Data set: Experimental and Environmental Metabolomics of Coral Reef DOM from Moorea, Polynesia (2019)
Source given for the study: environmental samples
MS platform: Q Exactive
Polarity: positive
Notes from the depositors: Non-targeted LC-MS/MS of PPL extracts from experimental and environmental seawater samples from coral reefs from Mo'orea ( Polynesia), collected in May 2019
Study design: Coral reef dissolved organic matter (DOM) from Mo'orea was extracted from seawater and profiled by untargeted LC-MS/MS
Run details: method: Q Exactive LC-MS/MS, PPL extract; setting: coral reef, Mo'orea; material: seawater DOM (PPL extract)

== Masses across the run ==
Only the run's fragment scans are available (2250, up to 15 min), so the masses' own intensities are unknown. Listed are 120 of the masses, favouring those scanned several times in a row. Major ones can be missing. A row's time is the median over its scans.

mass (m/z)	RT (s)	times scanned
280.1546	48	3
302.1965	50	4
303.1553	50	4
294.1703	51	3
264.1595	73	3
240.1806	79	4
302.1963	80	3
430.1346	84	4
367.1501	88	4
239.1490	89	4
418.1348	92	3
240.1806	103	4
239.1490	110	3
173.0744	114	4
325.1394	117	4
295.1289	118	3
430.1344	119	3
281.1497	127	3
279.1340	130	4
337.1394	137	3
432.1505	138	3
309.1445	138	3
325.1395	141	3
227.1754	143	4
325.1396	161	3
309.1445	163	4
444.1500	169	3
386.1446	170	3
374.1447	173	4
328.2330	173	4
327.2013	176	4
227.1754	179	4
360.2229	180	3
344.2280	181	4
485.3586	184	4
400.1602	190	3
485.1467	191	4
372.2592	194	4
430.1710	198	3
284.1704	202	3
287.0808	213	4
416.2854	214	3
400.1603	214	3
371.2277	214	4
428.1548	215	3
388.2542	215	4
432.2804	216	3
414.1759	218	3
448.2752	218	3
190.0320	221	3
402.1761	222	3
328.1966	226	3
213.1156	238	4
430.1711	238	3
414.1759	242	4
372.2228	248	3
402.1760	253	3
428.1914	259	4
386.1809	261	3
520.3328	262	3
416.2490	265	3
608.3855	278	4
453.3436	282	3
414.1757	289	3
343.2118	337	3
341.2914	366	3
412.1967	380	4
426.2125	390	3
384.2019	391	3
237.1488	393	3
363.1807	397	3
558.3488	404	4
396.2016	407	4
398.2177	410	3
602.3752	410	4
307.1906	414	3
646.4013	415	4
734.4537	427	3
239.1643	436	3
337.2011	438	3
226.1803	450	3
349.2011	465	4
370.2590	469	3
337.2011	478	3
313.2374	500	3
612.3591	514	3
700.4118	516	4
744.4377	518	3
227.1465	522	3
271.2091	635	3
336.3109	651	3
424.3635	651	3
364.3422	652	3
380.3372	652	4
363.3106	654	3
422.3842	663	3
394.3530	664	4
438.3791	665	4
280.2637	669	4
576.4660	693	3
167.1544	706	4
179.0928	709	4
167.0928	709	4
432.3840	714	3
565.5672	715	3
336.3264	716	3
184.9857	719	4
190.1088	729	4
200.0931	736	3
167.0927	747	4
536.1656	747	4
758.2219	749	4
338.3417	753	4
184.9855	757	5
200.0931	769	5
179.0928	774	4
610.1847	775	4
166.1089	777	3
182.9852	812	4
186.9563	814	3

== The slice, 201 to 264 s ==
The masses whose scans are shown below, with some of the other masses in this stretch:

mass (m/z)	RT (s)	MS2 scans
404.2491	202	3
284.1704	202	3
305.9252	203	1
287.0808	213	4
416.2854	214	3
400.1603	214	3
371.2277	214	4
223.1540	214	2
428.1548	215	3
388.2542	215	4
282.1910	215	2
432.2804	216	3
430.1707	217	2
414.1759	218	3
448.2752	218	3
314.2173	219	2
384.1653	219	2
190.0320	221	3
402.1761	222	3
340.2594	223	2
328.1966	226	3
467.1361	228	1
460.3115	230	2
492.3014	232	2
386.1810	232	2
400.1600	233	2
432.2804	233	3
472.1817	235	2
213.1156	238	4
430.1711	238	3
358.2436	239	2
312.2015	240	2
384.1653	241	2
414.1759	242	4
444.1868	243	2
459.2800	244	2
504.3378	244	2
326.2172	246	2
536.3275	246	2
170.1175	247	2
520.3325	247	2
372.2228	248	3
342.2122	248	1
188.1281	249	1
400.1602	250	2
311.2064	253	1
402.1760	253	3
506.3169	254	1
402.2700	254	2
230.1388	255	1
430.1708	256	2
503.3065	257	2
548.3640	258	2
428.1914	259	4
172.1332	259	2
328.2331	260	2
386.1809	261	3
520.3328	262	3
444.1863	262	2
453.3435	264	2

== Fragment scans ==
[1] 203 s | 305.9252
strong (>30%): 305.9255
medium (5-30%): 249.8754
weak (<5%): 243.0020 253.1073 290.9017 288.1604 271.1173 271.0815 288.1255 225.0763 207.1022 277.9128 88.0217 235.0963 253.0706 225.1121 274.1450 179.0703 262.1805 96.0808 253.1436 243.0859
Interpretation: By mass alone: 96.0808 C6H10N+.

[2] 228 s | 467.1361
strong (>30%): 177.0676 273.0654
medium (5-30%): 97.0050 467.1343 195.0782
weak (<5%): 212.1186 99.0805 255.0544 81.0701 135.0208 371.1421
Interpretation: Tentative formulas, best first: C21H24N4NaO5S+ 0.15.

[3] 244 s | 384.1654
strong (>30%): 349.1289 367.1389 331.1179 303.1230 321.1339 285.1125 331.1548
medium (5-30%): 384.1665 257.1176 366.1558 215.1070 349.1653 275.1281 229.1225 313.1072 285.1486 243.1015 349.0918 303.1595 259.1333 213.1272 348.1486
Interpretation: Composition C18H26NO8+; not identified further. (p = 1.00).
Annotated peaks: 213.1272 C15H17O+ loss of C3H9NO7 | 215.1070 C14H15O2+ loss of C4H11NO6 | 229.1225 C15H17O2+ loss of C3H9NO6 | 243.1015 C15H15O3+ | 257.1176 C16H17O3+ | 259.1333 C16H19O3+ loss of C2H7NO5 | 275.1281 C16H19O4+ loss of C2H7NO4 | 285.1125 C17H17O4+ | 303.1230 C17H19O5+ | 313.1072 C18H17O5+ | 321.1339 C17H21O6+ loss of CH5NO2 | 331.1179 C18H19O6+ loss of 2 H2O + NH3 | 349.1289 C18H21O7+ loss of H2O + NH3 | 366.1558 C18H24NO7+ loss of H2O | 367.1389 C18H23O8+ loss of NH3 | 384.1665 C18H26NO8+ (precursor)

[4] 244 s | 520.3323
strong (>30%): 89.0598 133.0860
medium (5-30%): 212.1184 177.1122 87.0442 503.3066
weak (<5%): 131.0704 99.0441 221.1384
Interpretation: C22H46O12, [M+NH4]+: undecaethylene glycol or an isomer (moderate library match). O(CCO)CCOCCOCCOCCOCCOCCOCCOCCOCCOCCO.
Annotated peaks: 87.0442 C4H7O2+ | 89.0598 C4H9O2+ | 131.0704 C6H11O3+ | 133.0860 C6H13O3+ | 177.1122 C8H17O4+ | 221.1384 C10H21O5+ | 503.3066 C22H47O12+ loss of NH3

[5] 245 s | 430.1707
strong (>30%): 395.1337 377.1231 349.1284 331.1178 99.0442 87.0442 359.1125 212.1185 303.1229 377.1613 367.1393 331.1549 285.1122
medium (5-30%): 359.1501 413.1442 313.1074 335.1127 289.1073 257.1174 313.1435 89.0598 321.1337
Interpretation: Likely formula C19H24O10 ([M+NH4]+, ion C19H28NO10+). (p = 0.98).
Annotated peaks: 87.0442 C4H7O2+ | 89.0598 C4H9O2+ | 99.0442 C5H7O2+ | 257.1174 C16H17O3+ | 285.1122 C17H17O4+ | 289.1073 C16H17O5+ | 303.1229 C17H19O5+ | 313.1074 C18H17O5+ | 321.1337 C17H21O6+ loss of C2H7NO4 | 331.1178 C18H19O6+ | 335.1127 C17H19O7+ | 349.1284 C18H21O7+ | 359.1125 C19H19O7+ | 367.1393 C18H23O8+ loss of CH5NO2 | 377.1231 C19H21O8+ loss of 2 H2O + NH3 | 395.1337 C19H23O9+ loss of H2O + NH3 | 413.1442 C19H25O10+ loss of NH3

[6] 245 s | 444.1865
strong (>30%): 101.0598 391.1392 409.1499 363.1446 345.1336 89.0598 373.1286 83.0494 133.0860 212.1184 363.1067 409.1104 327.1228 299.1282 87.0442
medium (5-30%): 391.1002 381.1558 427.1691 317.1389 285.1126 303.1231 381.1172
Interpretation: Likely formula C20H26O10 ([M+NH4]+, ion C20H30NO10+). (p = 0.98).
Annotated peaks: 83.0494 C5H7O+ | 87.0442 C4H7O2+ | 89.0598 C4H9O2+ | 101.0598 C5H9O2+ | 133.0860 C6H13O3+ | 285.1126 C17H17O4+ | 299.1282 C18H19O4+ | 303.1231 C17H19O5+ | 317.1389 C18H21O5+ | 327.1228 C19H19O5+ | 345.1336 C19H21O6+ | 363.1067 C18H19O8+ | 363.1446 C19H23O7+ | 373.1286 C20H21O7+ | 381.1172 C18H21O9+ | 381.1558 C19H25O8+ loss of CH5NO2 | 391.1392 C20H23O8+ loss of 2 H2O + NH3 | 409.1499 C20H25O9+ loss of H2O + NH3

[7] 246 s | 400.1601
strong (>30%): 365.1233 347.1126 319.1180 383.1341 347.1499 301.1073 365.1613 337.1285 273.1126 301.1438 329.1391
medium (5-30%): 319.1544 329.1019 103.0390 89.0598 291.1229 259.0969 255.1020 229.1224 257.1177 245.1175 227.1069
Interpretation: Likely formula C18H22O9 ([M+NH4]+, ion C18H26NO9+). (p = 0.98).
Annotated peaks: 89.0598 C4H9O2+ | 103.0390 C4H7O3+ | 227.1069 C15H15O2+ | 229.1224 C15H17O2+ loss of C3H9NO7 | 245.1175 C15H17O3+ loss of C3H9NO6 | 255.1020 C16H15O3+ | 257.1177 C16H17O3+ | 259.0969 C15H15O4+ | 273.1126 C16H17O4+ | 291.1229 C16H19O5+ loss of C2H7NO4 | 301.1073 C17H17O5+ | 319.1180 C17H19O6+ | 329.1019 C18H17O6+ | 337.1285 C17H21O7+ loss of CH5NO2 | 347.1126 C18H19O7+ loss of 2 H2O + NH3 | 365.1233 C18H21O8+ loss of H2O + NH3 | 383.1341 C18H23O9+ loss of NH3

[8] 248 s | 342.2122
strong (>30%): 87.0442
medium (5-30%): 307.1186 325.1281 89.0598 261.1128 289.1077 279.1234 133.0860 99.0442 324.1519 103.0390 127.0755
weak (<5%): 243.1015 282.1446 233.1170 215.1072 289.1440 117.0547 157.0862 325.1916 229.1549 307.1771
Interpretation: Likely formula C14H28O8 ([M+NH4]+, ion C14H32NO8+). (p = 0.98).
Annotated peaks: 87.0442 C4H7O2+ | 89.0598 C4H9O2+ | 99.0442 C5H7O2+ | 103.0390 C4H7O3+ | 127.0755 C7H11O2+ | 133.0860 C6H13O3+

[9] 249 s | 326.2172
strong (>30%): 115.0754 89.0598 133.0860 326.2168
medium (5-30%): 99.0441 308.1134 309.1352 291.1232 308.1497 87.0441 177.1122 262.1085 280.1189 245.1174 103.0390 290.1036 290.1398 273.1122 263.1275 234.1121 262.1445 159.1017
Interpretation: Likely formula C14H28O7 ([M+NH4]+, ion C14H32NO7+). (p = 0.97).
Chance of each structure for C14H28O7 [M+NH4]+: 13% C=COCCOCCOCCOCCOCCOCCO | 3% 21-Crown-7, C1COCCOCCOCCOCCOCCOCCO1 | 84% something else
Annotated peaks: 87.0441 C4H7O2+ | 89.0598 C4H9O2+ | 99.0441 C5H7O2+ | 103.0390 C4H7O3+ | 115.0754 C6H11O2+ | 133.0860 C6H13O3+ loss of C8H19NO4 | 159.1017 C8H15O3+ | 177.1122 C8H17O4+ loss of C6H15NO3 | 326.2168 C14H32NO7+ (precursor)

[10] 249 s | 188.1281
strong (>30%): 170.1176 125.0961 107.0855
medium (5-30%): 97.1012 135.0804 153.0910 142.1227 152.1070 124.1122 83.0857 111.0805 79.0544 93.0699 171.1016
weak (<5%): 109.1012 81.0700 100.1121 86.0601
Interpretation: Tentatively 9-amino-9-oxononanoic acid, NC(=O)CCCCCCCC(=O)O (C9H17NO3, [M+H]+). (p = 0.53). Class: Fatty Acyls.
Chance of each structure for C9H17NO3 [M+H]+: 53% 9-amino-9-oxononanoic acid, NC(=O)CCCCCCCC(=O)O | 7% 8-amino-7-oxononanoic acid, CC(N)C(=O)CCCCCC(=O)O | 5% 8-amino-2-methyl-8-oxooctanoic acid, CC(CCCCCC(N)=O)C(=O)O | 35% something else
Annotated peaks: 79.0544 C6H7+ | 83.0857 C6H11+ loss of C3H7NO3 | 93.0699 C7H9+ | 97.1012 C7H13+ loss of C2H5NO3 | 107.0855 C8H11+ | 111.0805 C7H11O+ loss of C2H7NO2 | 124.1122 C8H14N+ loss of CH2O2 + H2O | 125.0961 C8H13O+ loss of CH5NO2 | 135.0804 C9H11O+ loss of 2 H2O + NH3 | 142.1227 C8H16NO+ loss of CH2O2 | 152.1070 C9H14NO+ loss of 2 H2O | 153.0910 C9H13O2+ loss of H2O + NH3 | 170.1176 C9H16NO2+ loss of H2O | 171.1016 C9H15O3+ loss of NH3

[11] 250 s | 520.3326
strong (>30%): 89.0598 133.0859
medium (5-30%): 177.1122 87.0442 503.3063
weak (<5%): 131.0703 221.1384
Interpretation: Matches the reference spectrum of undecaethylene glycol. Formula C22H46O12, ion [M+NH4]+, structure OCCOCCOCCOCCOCCOCCOCCOCCOCCOCCOCCO.
Annotated peaks: 87.0442 C4H7O2+ | 89.0598 C4H9O2+ | 131.0703 C6H11O3+ | 133.0859 C6H13O3+ | 177.1122 C8H17O4+ | 221.1384 C10H21O5+ | 503.3063 C22H47O12+ loss of NH3

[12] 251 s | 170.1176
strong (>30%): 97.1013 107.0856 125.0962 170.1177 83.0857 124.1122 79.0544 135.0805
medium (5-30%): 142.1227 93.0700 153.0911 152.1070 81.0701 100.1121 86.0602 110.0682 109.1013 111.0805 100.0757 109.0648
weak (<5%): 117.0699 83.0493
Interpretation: Elutes with scan 10, and together they fit one molecule, C9H17NO3, as [M+H]+ there and [M+H-H2O]+ here. So this ion is probably C9H16NO2+.
Annotated peaks: 79.0544 C6H7+ loss of C3H9NO2 | 81.0701 C6H9+ loss of C3H7NO2 | 83.0493 C5H7O+ loss of C4H9NO | 83.0857 C6H11+ loss of C3H5NO2 | 86.0602 C4H8NO+ loss of C5H8O | 93.0700 C7H9+ loss of C2H7NO2 | 97.1013 C7H13+ loss of C2H3NO2 | 100.0757 C5H10NO+ loss of C4H6O | 100.1121 C6H14N+ loss of C3H2O2 | 107.0856 C8H11+ loss of CH5NO2 | 109.0648 C7H9O+ loss of C2H7NO | 109.1013 C8H13+ loss of CH3NO2 | 111.0805 C7H11O+ loss of C2H5NO | 117.0699 C9H9+ loss of 2 H2O + NH3 | 124.1122 C8H14N+ loss of CH2O2 | 125.0962 C8H13O+ loss of CH3NO | 135.0805 C9H11O+ loss of H2O + NH3 | 142.1227 C8H16NO+ loss of CO | 152.1070 C9H14NO+ loss of H2O | 153.0911 C9H13O2+ loss of NH3 | 170.1177 C9H16NO2+ (precursor)

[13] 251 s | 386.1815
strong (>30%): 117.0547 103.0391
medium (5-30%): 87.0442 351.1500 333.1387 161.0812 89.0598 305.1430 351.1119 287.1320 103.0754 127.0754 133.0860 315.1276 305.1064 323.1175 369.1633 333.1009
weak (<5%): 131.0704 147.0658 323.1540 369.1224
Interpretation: Likely formula C18H24O8 ([M+NH4]+, ion C18H28NO8+). (p = 0.99).
Annotated peaks: 87.0442 C4H7O2+ | 89.0598 C4H9O2+ | 103.0391 C4H7O3+ | 103.0754 C5H11O2+ | 117.0547 C5H9O3+ | 127.0754 C7H11O2+ | 131.0704 C6H11O3+ | 133.0860 C6H13O3+ | 147.0658 C6H11O4+ | 161.0812 C7H13O4+

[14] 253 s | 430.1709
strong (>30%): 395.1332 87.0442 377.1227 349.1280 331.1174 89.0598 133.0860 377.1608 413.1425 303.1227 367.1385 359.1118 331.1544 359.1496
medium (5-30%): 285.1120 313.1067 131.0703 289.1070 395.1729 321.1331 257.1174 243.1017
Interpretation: Likely formula C19H24O10 ([M+NH4]+, ion C19H28NO10+). (p = 0.96).
Annotated peaks: 87.0442 C4H7O2+ | 89.0598 C4H9O2+ | 131.0703 C6H11O3+ | 133.0860 C6H13O3+ | 257.1174 C16H17O3+ | 285.1120 C17H17O4+ | 289.1070 C16H17O5+ | 303.1227 C17H19O5+ | 313.1067 C18H17O5+ | 321.1331 C17H21O6+ loss of C2H7NO4 | 331.1174 C18H19O6+ | 349.1280 C18H21O7+ | 359.1118 C19H19O7+ | 367.1385 C18H23O8+ loss of CH5NO2 | 377.1227 C19H21O8+ loss of 2 H2O + NH3 | 395.1332 C19H23O9+ loss of H2O + NH3

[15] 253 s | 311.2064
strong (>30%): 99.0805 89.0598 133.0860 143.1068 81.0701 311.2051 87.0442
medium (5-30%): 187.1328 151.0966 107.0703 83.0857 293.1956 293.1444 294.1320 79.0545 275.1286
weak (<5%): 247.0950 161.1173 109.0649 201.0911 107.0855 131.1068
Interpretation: Likely formula C14H30O7 ([M+H]+, ion C14H31O7+). (p = 0.99).
Annotated peaks: 79.0545 C6H7+ | 81.0701 C6H9+ | 83.0857 C6H11+ | 87.0442 C4H7O2+ | 89.0598 C4H9O2+ | 99.0805 C6H11O+ | 107.0703 C4H11O3+ | 107.0855 C8H11+ | 109.0649 C7H9O+ | 131.1068 C7H15O2+ loss of C7H16O5 | 133.0860 C6H13O3+ loss of C8H18O4 | 143.1068 C8H15O2+ | 151.0966 C6H15O4+ loss of C8H16O3 | 161.1173 C8H17O3+ loss of C6H14O4 | 293.1956 C14H29O6+ loss of H2O | 311.2051 C14H31O7+ (precursor)

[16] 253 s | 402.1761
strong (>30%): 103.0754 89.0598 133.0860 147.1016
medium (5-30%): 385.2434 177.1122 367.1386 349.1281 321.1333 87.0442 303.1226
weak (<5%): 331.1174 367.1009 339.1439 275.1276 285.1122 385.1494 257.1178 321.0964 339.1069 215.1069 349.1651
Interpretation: Likely formula C18H24O9 ([M+NH4]+, ion C18H28NO9+). (p = 0.98).
Annotated peaks: 87.0442 C4H7O2+ | 89.0598 C4H9O2+ | 103.0754 C5H11O2+ | 133.0860 C6H13O3+ | 147.1016 C7H15O3+ | 177.1122 C8H17O4+ | 303.1226 C17H19O5+ | 321.1333 C17H21O6+ | 349.1281 C18H21O7+ loss of 2 H2O + NH3 | 367.1386 C18H23O8+ loss of H2O + NH3

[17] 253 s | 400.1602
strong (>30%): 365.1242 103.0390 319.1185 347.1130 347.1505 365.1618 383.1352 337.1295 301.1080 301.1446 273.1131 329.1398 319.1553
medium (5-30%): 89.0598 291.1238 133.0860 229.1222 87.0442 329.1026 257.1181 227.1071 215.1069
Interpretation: Likely formula C18H22O9 ([M+NH4]+, ion C18H26NO9+). (p = 0.99).
Annotated peaks: 87.0442 C4H7O2+ | 89.0598 C4H9O2+ | 103.0390 C4H7O3+ | 133.0860 C6H13O3+ | 215.1069 C14H15O2+ loss of C4H11NO7 | 227.1071 C15H15O2+ | 229.1222 C15H17O2+ loss of C3H9NO7 | 257.1181 C16H17O3+ | 273.1131 C16H17O4+ | 291.1238 C16H19O5+ loss of C2H7NO4 | 301.1080 C17H17O5+ | 319.1185 C17H19O6+ | 329.1026 C18H17O6+ | 347.1130 C18H19O7+ loss of 2 H2O + NH3 | 365.1242 C18H21O8+ loss of H2O + NH3

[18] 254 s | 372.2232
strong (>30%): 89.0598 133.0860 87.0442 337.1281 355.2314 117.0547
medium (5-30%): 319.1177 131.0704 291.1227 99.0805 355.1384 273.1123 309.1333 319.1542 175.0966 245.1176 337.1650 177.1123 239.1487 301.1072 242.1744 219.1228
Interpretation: Likely formula C15H30O9 ([M+NH4]+, ion C15H34NO9+). (p = 0.92).
Annotated peaks: 87.0442 C4H7O2+ | 89.0598 C4H9O2+ | 99.0805 C6H11O+ | 117.0547 C5H9O3+ | 131.0704 C6H11O3+ | 133.0860 C6H13O3+ | 175.0966 C8H15O4+ | 177.1123 C8H17O4+ loss of C7H17NO5 | 239.1487 C10H23O6+ loss of C5H11NO3 | 242.1744 C13H24NO3+

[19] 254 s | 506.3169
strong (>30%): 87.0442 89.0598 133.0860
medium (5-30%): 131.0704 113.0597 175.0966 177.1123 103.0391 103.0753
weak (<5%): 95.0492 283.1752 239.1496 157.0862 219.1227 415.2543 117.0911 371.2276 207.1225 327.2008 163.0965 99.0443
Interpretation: Likely formula C21H44O12 ([M+NH4]+, ion C21H48NO12+). (p = 0.95). Class: Organooxygen compounds.
Annotated peaks: 87.0442 C4H7O2+ | 89.0598 C4H9O2+ | 95.0492 C6H7O+ | 103.0391 C4H7O3+ | 103.0753 C5H11O2+ | 113.0597 C6H9O2+ | 131.0704 C6H11O3+ | 133.0860 C6H13O3+ | 175.0966 C8H15O4+ | 177.1123 C8H17O4+ | 283.1752 C12H27O7+

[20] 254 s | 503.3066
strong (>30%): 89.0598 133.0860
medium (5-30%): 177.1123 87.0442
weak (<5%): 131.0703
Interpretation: [M+H]+, C22H46O12, C(COCCOCCOCCOCCOCCOCCOCCOCCO)OCCOCCO, undecaethylene glycol [level 2].
Annotated peaks: 87.0442 C4H7O2+ | 89.0598 C4H9O2+ | 131.0703 C6H11O3+ | 133.0860 C6H13O3+ | 177.1123 C8H17O4+

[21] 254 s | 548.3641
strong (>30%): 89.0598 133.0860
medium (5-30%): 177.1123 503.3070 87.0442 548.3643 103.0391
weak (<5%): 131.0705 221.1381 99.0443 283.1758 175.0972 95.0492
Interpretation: Likely formula C24H50O12 ([M+NH4]+, ion C24H54NO12+). (p = 0.94). Class: Organooxygen compounds.
Chance of each structure for C24H50O12 [M+NH4]+: 13% CCOCCOCCOCCOCCOCCOCCOCCOCCOCCOCCOCCO (in silico) | 87% something else
Annotated peaks: 87.0442 C4H7O2+ | 89.0598 C4H9O2+ | 103.0391 C4H7O3+ | 131.0705 C6H11O3+ | 133.0860 C6H13O3+ | 177.1123 C8H17O4+ | 503.3070 C22H47O12+ loss of C2H7N | 548.3643 C24H54NO12+ (precursor)

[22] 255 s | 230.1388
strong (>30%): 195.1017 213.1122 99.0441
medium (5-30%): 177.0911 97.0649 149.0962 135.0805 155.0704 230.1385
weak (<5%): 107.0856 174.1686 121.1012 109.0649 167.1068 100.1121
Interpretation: Composition C11H20NO4+; not identified further. (p = 1.00). Class: Lactones.
Annotated peaks: 97.0649 C6H9O+ loss of C5H11NO3 | 99.0441 C5H7O2+ loss of C6H13NO2 | 135.0805 C9H11O+ | 149.0962 C10H13O+ | 155.0704 C8H11O3+ loss of C3H9NO | 177.0911 C11H13O2+ loss of 2 H2O + NH3 | 195.1017 C11H15O3+ loss of H2O + NH3 | 213.1122 C11H17O4+ loss of NH3 | 230.1385 C11H20NO4+ (precursor)

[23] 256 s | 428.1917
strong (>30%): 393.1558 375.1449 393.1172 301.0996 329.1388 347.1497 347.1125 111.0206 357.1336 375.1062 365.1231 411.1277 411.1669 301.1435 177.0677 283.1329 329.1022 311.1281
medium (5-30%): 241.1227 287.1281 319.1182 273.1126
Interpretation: Likely formula C20H26O9 ([M+NH4]+, ion C20H30NO9+). (p = 0.95).
Annotated peaks: 283.1329 C18H19O3+ | 287.1281 C17H19O4+ | 301.1435 C18H21O4+ | 311.1281 C19H19O4+ | 319.1182 C17H19O6+ | 329.1022 C18H17O6+ | 329.1388 C19H21O5+ | 347.1125 C18H19O7+ | 347.1497 C19H23O6+ | 357.1336 C20H21O6+ | 365.1231 C18H21O8+ | 375.1449 C20H23O7+ loss of 2 H2O + NH3 | 393.1558 C20H25O8+ loss of H2O + NH3

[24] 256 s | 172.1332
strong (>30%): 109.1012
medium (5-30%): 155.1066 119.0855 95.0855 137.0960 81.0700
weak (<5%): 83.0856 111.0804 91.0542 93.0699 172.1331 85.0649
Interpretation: Likely formula C9H14O2 ([M+NH4]+, ion C9H18NO2+). (p = 0.83).
Annotated peaks: 81.0700 C6H9+ loss of C3H9NO2 | 83.0856 C6H11+ loss of C3H7NO2 | 95.0855 C7H11+ loss of C2H7NO2 | 109.1012 C8H13+ loss of CH5NO2 | 111.0804 C7H11O+ loss of C2H7NO | 119.0855 C9H11+ loss of 2 H2O + NH3 | 137.0960 C9H13O+ loss of H2O + NH3 | 155.1066 C9H15O2+ loss of NH3 | 172.1331 C9H18NO2+ (precursor)

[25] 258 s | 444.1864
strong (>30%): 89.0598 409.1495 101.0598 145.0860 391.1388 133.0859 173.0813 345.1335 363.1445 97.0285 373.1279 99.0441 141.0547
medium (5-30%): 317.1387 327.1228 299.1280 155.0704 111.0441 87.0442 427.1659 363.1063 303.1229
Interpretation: Likely formula C20H26O10 ([M+NH4]+, ion C20H30NO10+). (p = 0.98).
Annotated peaks: 87.0442 C4H7O2+ | 89.0598 C4H9O2+ | 97.0285 C5H5O2+ | 99.0441 C5H7O2+ | 101.0598 C5H9O2+ | 111.0441 C6H7O2+ | 133.0859 C6H13O3+ | 141.0547 C7H9O3+ | 145.0860 C7H13O3+ | 155.0704 C8H11O3+ | 173.0813 C8H13O4+ | 299.1280 C18H19O4+ | 303.1229 C17H19O5+ | 317.1387 C18H21O5+ | 327.1228 C19H19O5+ | 345.1335 C19H21O6+ | 363.1445 C19H23O7+ | 373.1279 C20H21O7+ | 391.1388 C20H23O8+ loss of 2 H2O + NH3 | 409.1495 C20H25O9+ loss of H2O + NH3

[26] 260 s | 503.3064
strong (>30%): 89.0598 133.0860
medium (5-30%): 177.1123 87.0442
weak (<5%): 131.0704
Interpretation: Putatively undecaethylene glycol (C22H46O12, [M+H]+): C(COCCOCCO)OCCOCCOCCOCCOCCOCCOCCOCCO. Class: Organooxygen compounds.
Annotated peaks: 87.0442 C4H7O2+ | 89.0598 C4H9O2+ | 131.0704 C6H11O3+ | 133.0860 C6H13O3+ | 177.1123 C8H17O4+

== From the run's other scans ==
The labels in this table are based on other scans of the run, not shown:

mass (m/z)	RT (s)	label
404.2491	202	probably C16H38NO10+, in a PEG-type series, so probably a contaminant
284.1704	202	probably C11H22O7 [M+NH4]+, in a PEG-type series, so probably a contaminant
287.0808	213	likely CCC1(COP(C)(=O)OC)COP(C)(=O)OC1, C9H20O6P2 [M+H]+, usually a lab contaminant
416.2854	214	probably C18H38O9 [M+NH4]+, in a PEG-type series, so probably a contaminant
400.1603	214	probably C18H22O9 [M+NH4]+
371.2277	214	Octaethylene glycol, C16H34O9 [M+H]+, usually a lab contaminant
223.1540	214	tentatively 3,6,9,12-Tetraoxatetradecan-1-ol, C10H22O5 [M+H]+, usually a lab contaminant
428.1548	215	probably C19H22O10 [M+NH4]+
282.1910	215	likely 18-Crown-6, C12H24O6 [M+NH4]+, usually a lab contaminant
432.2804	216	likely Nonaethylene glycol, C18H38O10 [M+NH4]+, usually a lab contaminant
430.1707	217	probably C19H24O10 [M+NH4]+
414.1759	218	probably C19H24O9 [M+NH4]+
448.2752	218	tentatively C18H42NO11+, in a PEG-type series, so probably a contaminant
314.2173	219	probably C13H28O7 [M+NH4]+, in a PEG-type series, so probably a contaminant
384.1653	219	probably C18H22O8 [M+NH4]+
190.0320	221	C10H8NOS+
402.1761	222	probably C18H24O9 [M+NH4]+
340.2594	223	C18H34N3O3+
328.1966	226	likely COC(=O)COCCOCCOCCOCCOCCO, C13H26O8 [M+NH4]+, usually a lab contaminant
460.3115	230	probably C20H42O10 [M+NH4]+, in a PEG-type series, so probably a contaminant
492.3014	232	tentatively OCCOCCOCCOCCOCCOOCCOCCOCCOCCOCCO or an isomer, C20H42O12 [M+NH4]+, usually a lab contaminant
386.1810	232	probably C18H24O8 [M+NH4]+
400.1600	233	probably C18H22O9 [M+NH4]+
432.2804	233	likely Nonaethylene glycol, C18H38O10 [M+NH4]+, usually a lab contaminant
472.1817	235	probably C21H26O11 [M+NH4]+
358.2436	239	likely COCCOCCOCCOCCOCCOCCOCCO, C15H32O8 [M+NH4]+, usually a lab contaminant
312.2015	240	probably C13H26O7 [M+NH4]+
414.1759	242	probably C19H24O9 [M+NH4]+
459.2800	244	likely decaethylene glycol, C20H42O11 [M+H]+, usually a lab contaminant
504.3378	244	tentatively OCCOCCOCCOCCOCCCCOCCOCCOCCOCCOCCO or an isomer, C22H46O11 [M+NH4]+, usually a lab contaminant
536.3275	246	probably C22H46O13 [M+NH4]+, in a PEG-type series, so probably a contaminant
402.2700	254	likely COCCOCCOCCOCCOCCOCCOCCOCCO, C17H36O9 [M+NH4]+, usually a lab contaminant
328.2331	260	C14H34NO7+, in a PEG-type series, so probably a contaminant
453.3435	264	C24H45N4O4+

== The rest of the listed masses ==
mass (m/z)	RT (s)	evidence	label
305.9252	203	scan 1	not assigned
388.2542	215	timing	probably [M+NH4]+ of the molecule that gives 371.2277 (Octaethylene glycol), usually a lab contaminant
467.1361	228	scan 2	not assigned
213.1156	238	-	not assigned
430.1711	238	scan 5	probably C19H24O10 [M+NH4]+
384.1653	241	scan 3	C18H26NO8+
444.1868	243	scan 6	probably C20H26O10 [M+NH4]+
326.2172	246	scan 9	probably C14H28O7 [M+NH4]+, in a PEG-type series, so probably a contaminant
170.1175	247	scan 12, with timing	probably [M+H-H2O]+ of the molecule that gives 188.1281 (tentatively 9-amino-9-oxononanoic acid)
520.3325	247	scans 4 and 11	putatively undecaethylene glycol, C22H46O12 [M+NH4]+, usually a lab contaminant
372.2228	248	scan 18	probably C15H30O9 [M+NH4]+, in a PEG-type series, so probably a contaminant
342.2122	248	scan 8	probably C14H28O8 [M+NH4]+, in a PEG-type series, so probably a contaminant
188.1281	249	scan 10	tentatively 9-amino-9-oxononanoic acid, C9H17NO3 [M+H]+
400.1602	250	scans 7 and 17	probably C18H22O9 [M+NH4]+
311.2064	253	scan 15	probably C14H30O7 [M+H]+
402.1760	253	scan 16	probably C18H24O9 [M+NH4]+
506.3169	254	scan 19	probably C21H44O12 [M+NH4]+, in a PEG-type series, so probably a contaminant
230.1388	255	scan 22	C11H20NO4+
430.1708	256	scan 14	probably C19H24O10 [M+NH4]+
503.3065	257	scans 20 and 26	putatively undecaethylene glycol, C22H46O12 [M+H]+, usually a lab contaminant
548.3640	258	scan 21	probably C24H50O12 [M+NH4]+, in a PEG-type series, so probably a contaminant
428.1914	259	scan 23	probably C20H26O9 [M+NH4]+
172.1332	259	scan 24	probably C9H14O2 [M+NH4]+
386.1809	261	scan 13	probably C18H24O8 [M+NH4]+
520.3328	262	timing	probably [M+NH4]+ of the molecule that gives 503.3065 (putatively undecaethylene glycol), usually a lab contaminant
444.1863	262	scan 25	probably C20H26O10 [M+NH4]+

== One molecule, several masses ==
- At 214 s, 2 masses probably come from one molecule, Octaethylene glycol (C16H34O9), usually a lab contaminant: 371.2277 [M+H]+ and 388.2542 [M+NH4]+.
- At 249 s, 2 masses probably come from one molecule, tentatively 9-amino-9-oxononanoic acid (C9H17NO3): 188.1281 [M+H]+ and 170.1175 [M+H-H2O]+.
- At 257 s, 2 masses probably come from one molecule, putatively undecaethylene glycol (C22H46O12), usually a lab contaminant: 503.3065 [M+H]+ and 520.3328 [M+NH4]+.